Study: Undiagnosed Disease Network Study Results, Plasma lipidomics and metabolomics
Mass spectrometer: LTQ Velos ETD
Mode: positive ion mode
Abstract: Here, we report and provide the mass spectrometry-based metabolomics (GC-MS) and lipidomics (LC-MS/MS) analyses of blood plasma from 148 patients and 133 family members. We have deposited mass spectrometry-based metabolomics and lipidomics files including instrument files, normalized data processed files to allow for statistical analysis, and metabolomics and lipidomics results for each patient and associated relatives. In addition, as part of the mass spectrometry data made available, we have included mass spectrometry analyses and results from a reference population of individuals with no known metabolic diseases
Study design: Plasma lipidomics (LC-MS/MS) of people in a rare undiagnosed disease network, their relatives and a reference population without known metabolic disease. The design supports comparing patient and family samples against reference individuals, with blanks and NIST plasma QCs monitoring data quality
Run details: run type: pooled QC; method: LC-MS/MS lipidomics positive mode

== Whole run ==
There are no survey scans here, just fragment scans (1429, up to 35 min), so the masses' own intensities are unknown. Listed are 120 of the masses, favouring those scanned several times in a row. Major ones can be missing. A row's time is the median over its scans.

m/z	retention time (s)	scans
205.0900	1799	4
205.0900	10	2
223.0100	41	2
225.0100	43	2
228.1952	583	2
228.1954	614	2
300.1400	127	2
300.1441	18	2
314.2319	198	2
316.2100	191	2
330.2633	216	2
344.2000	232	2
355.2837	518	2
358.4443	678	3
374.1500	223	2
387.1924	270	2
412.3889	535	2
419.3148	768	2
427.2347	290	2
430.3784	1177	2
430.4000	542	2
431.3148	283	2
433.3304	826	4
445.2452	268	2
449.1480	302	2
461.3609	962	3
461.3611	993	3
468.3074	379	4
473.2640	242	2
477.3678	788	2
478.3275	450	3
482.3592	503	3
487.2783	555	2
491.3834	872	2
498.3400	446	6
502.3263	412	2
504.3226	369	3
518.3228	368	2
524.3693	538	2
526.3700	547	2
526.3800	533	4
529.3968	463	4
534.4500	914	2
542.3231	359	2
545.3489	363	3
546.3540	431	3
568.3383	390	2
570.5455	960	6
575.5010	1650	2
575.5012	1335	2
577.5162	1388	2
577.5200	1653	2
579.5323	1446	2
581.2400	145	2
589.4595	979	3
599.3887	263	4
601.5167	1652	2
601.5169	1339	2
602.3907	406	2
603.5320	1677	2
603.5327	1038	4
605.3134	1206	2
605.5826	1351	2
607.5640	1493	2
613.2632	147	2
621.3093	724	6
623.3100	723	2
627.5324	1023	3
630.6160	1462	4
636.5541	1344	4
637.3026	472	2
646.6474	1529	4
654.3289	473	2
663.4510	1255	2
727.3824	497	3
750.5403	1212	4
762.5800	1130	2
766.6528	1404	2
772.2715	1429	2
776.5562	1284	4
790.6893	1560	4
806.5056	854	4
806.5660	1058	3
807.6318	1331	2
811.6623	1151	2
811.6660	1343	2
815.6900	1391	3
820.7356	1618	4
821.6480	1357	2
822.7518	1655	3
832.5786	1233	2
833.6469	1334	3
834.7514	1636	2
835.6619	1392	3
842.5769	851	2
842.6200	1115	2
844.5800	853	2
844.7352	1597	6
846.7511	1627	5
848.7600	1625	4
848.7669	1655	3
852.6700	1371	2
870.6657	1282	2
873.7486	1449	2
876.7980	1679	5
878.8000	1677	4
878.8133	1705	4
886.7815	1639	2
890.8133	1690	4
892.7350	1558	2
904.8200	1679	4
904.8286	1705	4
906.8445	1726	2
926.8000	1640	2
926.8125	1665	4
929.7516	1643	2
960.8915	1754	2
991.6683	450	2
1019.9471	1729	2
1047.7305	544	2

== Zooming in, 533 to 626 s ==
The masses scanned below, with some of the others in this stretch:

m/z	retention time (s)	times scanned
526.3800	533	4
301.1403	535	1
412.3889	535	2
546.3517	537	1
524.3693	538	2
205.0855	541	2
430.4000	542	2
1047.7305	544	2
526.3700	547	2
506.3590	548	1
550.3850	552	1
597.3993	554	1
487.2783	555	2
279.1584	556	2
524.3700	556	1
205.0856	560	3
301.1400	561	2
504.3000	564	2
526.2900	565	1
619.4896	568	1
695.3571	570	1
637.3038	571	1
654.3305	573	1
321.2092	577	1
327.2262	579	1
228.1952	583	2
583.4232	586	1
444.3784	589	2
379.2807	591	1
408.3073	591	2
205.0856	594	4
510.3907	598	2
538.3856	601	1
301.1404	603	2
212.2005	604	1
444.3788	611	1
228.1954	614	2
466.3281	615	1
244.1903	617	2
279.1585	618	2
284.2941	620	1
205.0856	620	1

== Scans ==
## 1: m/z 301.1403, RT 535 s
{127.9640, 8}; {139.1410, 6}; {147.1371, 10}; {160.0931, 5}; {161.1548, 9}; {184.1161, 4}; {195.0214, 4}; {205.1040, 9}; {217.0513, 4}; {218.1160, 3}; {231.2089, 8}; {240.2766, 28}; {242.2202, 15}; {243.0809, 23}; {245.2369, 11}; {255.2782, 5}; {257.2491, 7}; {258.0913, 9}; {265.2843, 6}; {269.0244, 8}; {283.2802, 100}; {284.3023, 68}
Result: Tentative composition C16H22NaO4+. This scan alone may not settle the call. Some main peaks are unassigned, so the spectrum may be mixed.

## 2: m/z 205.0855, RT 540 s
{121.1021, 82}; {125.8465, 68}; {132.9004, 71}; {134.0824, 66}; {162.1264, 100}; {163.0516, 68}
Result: Tentative composition C12H13O3+. This scan alone may not settle the call.

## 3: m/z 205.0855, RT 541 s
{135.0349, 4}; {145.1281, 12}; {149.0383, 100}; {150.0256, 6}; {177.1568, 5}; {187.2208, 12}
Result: Ion C12H13O3+, likely [M+H]+ of C12H12O3; structure open.

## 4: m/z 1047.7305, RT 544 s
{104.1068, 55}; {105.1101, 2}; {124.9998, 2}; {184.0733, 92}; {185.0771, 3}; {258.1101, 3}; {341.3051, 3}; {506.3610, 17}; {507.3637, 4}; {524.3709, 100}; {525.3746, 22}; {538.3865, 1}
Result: Ion formula C52H109N2O14P2+; adduct and structure open. Class: Glycerophospholipids.
Annotated peaks:
  104.1068 C5H14NO+
  184.0733 C5H15NO4P+

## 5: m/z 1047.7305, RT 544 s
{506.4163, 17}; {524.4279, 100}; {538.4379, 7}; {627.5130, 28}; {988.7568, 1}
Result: Ion formula C52H109N2O14P2+; adduct and structure open. This scan alone may not settle the call. Some main peaks are unassigned, so the spectrum may be mixed.

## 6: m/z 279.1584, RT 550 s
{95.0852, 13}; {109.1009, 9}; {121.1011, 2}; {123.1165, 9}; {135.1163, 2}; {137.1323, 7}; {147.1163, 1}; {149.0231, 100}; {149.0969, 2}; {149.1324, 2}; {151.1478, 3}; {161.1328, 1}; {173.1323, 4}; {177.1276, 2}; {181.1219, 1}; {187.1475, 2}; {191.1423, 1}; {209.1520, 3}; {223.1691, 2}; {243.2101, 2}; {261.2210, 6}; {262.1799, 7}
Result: Ion C16H23O4+, likely [M+H]+ of C16H22O4; structure open. Class: Benzene and substituted derivatives.
Annotated peaks:
  95.0852 C7H11+ (loss of C9H12O4)
  109.1009 C8H13+ (loss of C8H10O4)
  123.1165 C9H15+ (loss of C7H8O4)
  137.1323 C10H17+ (loss of C6H6O4)
  149.0231 C8H5O3+ (loss of C8H18O)

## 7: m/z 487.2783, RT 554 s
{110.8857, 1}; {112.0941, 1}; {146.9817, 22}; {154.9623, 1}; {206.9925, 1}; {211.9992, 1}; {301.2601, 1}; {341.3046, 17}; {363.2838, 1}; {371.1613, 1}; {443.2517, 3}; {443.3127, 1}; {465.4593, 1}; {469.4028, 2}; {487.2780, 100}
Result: Ion C23H45NaO7P+, likely [M+Na]+ of C23H45O7P; structure open. Class: Glycerophospholipids.
Chance of each structure for C23H45O7P [M+Na]+:
  CCCCCCCCCCCCCCCCCC(=O)OCC(O)COP1(=O)OCCO1 (in silico) 19%
  something else 81%
Annotated peaks:
  146.9817 C2H5NaO4P+
  341.3046 C21H41O3+ (loss of C2H4NaO4P)
  443.2517 C21H41NaO6P+ (loss of C2H4O)
  487.2780 C23H45NaO7P+ (precursor)

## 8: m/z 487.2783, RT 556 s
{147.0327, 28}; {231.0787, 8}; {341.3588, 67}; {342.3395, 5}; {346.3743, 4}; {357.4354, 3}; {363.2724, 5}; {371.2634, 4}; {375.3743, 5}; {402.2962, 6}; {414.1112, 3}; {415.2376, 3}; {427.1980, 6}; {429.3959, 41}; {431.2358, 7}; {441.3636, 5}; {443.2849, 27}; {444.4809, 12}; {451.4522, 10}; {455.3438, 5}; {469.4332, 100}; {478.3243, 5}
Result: Tentative composition C23H45NaO7P+. This scan alone may not settle the call. Some main peaks are unassigned, so the spectrum may be mixed.

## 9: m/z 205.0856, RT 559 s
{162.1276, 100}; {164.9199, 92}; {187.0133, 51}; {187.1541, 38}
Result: Tentative composition C12H13O3+. This scan alone may not settle the call.

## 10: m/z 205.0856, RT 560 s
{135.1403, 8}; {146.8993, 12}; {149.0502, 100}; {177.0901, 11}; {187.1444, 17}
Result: Tentative composition C12H13O3+. This scan alone may not settle the call. Some main peaks are unassigned, so the spectrum may be mixed.

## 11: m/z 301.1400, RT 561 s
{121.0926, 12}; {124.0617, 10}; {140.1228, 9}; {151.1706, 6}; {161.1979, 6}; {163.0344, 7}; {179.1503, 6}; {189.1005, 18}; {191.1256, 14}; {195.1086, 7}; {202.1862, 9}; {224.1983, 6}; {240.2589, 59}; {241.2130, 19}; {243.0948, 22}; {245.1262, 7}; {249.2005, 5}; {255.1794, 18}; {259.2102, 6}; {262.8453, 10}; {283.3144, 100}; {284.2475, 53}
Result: Ion formula C16H22NaO4+; adduct and structure open. Another ion of the same compound would help confirm this. Some main peaks are unassigned, so the spectrum may be mixed.

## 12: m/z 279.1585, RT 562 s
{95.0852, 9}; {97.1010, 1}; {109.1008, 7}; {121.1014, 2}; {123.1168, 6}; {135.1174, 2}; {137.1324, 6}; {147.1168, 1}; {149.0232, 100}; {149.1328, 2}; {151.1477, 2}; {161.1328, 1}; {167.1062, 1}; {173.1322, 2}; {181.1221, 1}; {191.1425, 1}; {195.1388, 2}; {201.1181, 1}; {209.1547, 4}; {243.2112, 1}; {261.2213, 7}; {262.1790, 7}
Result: Ion C16H23O4+, likely [M+H]+ of C16H22O4; structure open. Class: Benzene and substituted derivatives.
Annotated peaks:
  95.0852 C7H11+ (loss of C9H12O4)
  109.1008 C8H13+ (loss of C8H10O4)
  123.1168 C9H15+ (loss of C7H8O4)
  137.1324 C10H17+ (loss of C6H6O4)
  149.0232 C8H5O3+ (loss of C8H18O)

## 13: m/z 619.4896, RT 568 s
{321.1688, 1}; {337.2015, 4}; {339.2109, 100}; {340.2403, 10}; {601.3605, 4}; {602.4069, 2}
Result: Tentative composition C36H68NaO6+. This scan alone may not settle the call.

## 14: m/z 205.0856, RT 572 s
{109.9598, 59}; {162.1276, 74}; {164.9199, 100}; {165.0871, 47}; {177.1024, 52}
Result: Tentative composition C12H13O3+. This scan alone may not settle the call.

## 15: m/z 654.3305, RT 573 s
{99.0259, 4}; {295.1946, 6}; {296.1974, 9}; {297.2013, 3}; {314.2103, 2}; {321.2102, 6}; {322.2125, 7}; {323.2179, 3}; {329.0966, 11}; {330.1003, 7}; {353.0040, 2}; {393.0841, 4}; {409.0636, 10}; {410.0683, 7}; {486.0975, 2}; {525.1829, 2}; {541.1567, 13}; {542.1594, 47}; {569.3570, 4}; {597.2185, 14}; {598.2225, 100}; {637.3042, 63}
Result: Tentative composition C33H54NO8P2+. This spectrum alone may not be enough to confirm it. Some main peaks are unassigned, so the spectrum may be mixed.

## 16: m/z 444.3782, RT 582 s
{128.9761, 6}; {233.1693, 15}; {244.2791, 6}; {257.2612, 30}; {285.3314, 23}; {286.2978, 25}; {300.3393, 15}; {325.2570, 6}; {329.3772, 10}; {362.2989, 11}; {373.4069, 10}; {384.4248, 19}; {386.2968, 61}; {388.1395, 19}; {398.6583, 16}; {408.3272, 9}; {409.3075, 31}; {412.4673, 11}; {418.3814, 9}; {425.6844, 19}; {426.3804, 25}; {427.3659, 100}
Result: Reads as siloxane background ion. This scan alone may not settle the call.

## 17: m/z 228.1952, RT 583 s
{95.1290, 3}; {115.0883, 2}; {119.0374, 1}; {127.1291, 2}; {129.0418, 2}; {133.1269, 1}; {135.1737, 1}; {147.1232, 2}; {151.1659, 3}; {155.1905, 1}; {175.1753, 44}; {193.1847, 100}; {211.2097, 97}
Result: Ion formula C13H26NO2+; adduct and structure open. This scan alone may not settle the call. Some main peaks are unassigned, so the spectrum may be mixed.

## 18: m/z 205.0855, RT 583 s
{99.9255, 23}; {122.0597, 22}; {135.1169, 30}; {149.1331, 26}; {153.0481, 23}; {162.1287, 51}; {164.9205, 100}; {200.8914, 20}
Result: Tentative composition C12H13O3+. This scan alone may not settle the call.

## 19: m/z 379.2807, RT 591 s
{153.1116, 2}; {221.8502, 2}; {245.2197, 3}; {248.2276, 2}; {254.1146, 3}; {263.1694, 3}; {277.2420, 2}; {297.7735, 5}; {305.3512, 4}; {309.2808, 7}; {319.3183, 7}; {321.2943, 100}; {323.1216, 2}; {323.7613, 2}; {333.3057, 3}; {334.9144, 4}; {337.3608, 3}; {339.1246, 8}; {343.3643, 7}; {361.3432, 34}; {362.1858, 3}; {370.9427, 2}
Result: Tentative composition C21H40NaO4+. Another ion of the same compound would help confirm this. Some main peaks are unassigned, so the spectrum may be mixed.

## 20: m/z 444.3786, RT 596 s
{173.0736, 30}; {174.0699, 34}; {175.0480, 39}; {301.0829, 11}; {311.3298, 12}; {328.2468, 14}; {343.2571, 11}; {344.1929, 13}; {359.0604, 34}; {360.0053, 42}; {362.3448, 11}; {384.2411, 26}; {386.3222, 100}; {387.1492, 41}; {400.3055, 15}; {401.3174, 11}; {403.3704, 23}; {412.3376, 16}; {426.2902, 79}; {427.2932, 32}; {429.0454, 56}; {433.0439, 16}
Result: Reads as siloxane background ion. This scan alone may not settle the call.

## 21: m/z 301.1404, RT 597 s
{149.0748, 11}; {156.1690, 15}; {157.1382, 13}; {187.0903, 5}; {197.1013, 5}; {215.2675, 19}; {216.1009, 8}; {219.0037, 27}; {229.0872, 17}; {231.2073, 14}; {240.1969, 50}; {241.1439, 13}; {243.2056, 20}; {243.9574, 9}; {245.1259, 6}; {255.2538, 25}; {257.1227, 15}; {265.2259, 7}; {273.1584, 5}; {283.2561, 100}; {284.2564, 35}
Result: Ion formula C16H22NaO4+; adduct and structure open. Another ion of the same compound would help confirm this. Some main peaks are unassigned, so the spectrum may be mixed.

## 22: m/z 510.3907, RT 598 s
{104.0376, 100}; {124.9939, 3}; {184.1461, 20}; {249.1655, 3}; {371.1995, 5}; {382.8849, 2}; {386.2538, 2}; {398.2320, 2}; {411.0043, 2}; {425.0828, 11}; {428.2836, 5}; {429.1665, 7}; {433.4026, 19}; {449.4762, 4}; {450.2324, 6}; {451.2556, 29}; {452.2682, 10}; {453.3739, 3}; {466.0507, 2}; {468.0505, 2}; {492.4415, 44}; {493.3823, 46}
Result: A weak lead: LPC O-18:0, C26H56NO6P, [M+H]+. This scan alone may not settle the call.

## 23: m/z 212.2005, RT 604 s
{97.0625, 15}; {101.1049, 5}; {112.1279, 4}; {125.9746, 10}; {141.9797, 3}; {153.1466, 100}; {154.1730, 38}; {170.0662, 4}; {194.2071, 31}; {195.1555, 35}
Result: Tentative composition C13H26NO+. Some main peaks are unassigned, so the spectrum may be mixed.

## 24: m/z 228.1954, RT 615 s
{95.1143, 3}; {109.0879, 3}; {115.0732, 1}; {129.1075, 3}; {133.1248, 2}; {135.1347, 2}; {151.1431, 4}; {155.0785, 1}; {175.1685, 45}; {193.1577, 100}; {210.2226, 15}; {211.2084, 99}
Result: Ion formula C13H26NO2+; adduct and structure open. Class: Fatty Acyls. This scan alone may not settle the call.
Annotated peaks:
  175.1685 C10H23O2+ (loss of C3H3N)
  193.1577 C13H21O+ (loss of H2O + NH3)

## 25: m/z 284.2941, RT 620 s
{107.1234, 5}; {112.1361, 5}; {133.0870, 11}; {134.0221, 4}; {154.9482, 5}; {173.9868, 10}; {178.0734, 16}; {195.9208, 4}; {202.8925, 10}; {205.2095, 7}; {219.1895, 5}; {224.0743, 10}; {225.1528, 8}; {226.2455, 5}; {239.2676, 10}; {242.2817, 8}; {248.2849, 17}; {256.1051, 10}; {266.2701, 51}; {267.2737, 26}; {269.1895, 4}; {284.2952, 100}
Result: Tentative composition C18H38NO+. Some main peaks are unassigned, so the spectrum may be mixed.

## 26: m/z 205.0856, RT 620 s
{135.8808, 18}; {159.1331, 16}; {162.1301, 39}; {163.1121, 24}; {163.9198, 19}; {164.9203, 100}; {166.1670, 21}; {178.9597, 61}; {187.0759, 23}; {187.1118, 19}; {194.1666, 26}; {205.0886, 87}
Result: Tentative composition C12H13O3+. This scan alone may not settle the call.

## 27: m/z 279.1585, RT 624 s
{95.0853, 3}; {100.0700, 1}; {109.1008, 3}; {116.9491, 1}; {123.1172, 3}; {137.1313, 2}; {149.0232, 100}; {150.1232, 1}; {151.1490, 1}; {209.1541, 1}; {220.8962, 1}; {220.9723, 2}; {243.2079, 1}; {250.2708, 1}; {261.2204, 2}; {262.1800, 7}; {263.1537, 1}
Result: [M+H]+ of C16H22O4; a weak lead is Dibutyl phthalate, CCCCOC(=O)c1ccccc1C(=O)OCCCC or something close to it. Class: Benzene and substituted derivatives.
Annotated peaks:
  149.0232 C8H5O3+ (loss of C8H18O)

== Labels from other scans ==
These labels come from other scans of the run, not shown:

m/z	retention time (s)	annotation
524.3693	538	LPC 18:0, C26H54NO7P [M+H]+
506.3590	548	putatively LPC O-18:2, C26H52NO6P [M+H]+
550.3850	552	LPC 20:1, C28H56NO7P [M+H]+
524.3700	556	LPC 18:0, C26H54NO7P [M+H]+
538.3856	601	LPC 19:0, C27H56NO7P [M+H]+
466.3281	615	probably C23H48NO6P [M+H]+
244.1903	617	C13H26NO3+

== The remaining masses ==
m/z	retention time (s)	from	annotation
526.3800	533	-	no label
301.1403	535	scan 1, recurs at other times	tentatively C16H22NaO4+ (the spectrum may be mixed) (perhaps background, or a peak's tail)
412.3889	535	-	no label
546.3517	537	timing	probably [M+Na]+ of the molecule that gives 524.3693 (LPC 18:0)
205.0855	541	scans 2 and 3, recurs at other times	probably C12H12O3 [M+H]+ (perhaps background, or a peak's tail)
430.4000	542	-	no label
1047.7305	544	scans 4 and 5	C52H109N2O14P2+
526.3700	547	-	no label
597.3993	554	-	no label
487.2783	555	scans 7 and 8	probably C23H45O7P [M+Na]+
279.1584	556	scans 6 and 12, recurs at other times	probably C16H22O4 [M+H]+ (perhaps background, or a peak's tail)
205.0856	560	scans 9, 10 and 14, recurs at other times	tentatively C12H13O3+ (perhaps background, or a peak's tail)
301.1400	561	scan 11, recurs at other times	probably C16H22NaO4+ (the spectrum may be mixed) (perhaps background, or a peak's tail)
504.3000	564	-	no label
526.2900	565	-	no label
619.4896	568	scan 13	tentatively C36H68NaO6+
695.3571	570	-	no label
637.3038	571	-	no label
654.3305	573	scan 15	tentatively C33H54NO8P2+ (the spectrum may be mixed)
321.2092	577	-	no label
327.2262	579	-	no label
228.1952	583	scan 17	probably C13H26NO2+ (the spectrum may be mixed)
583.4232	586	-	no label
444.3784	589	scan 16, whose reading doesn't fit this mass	no label
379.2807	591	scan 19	tentatively C21H40NaO4+ (the spectrum may be mixed)
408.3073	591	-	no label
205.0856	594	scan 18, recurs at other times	tentatively C12H13O3+ (perhaps background, or a peak's tail)
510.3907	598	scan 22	tentatively LPC O-18:0, C26H56NO6P [M+H]+
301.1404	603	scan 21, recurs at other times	probably C16H22NaO4+ (the spectrum may be mixed) (perhaps background, or a peak's tail)
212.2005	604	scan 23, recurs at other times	tentatively C13H26NO+ (the spectrum may be mixed) (perhaps background, or a peak's tail)
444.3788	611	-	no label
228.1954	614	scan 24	probably C13H26NO2+
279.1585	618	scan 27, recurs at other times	tentatively Dibutyl phthalate or an isomer, C16H22O4 [M+H]+, usually a lab contaminant (perhaps background, or a peak's tail)
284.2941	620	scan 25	tentatively C18H38NO+ (the spectrum may be mixed)
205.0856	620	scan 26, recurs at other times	tentatively C12H13O3+ (perhaps background, or a peak's tail)

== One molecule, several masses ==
- At 538 s, 2 masses probably come from one molecule, LPC 18:0 (C26H54NO7P): 524.3693 [M+H]+ and 546.3517 [M+Na]+.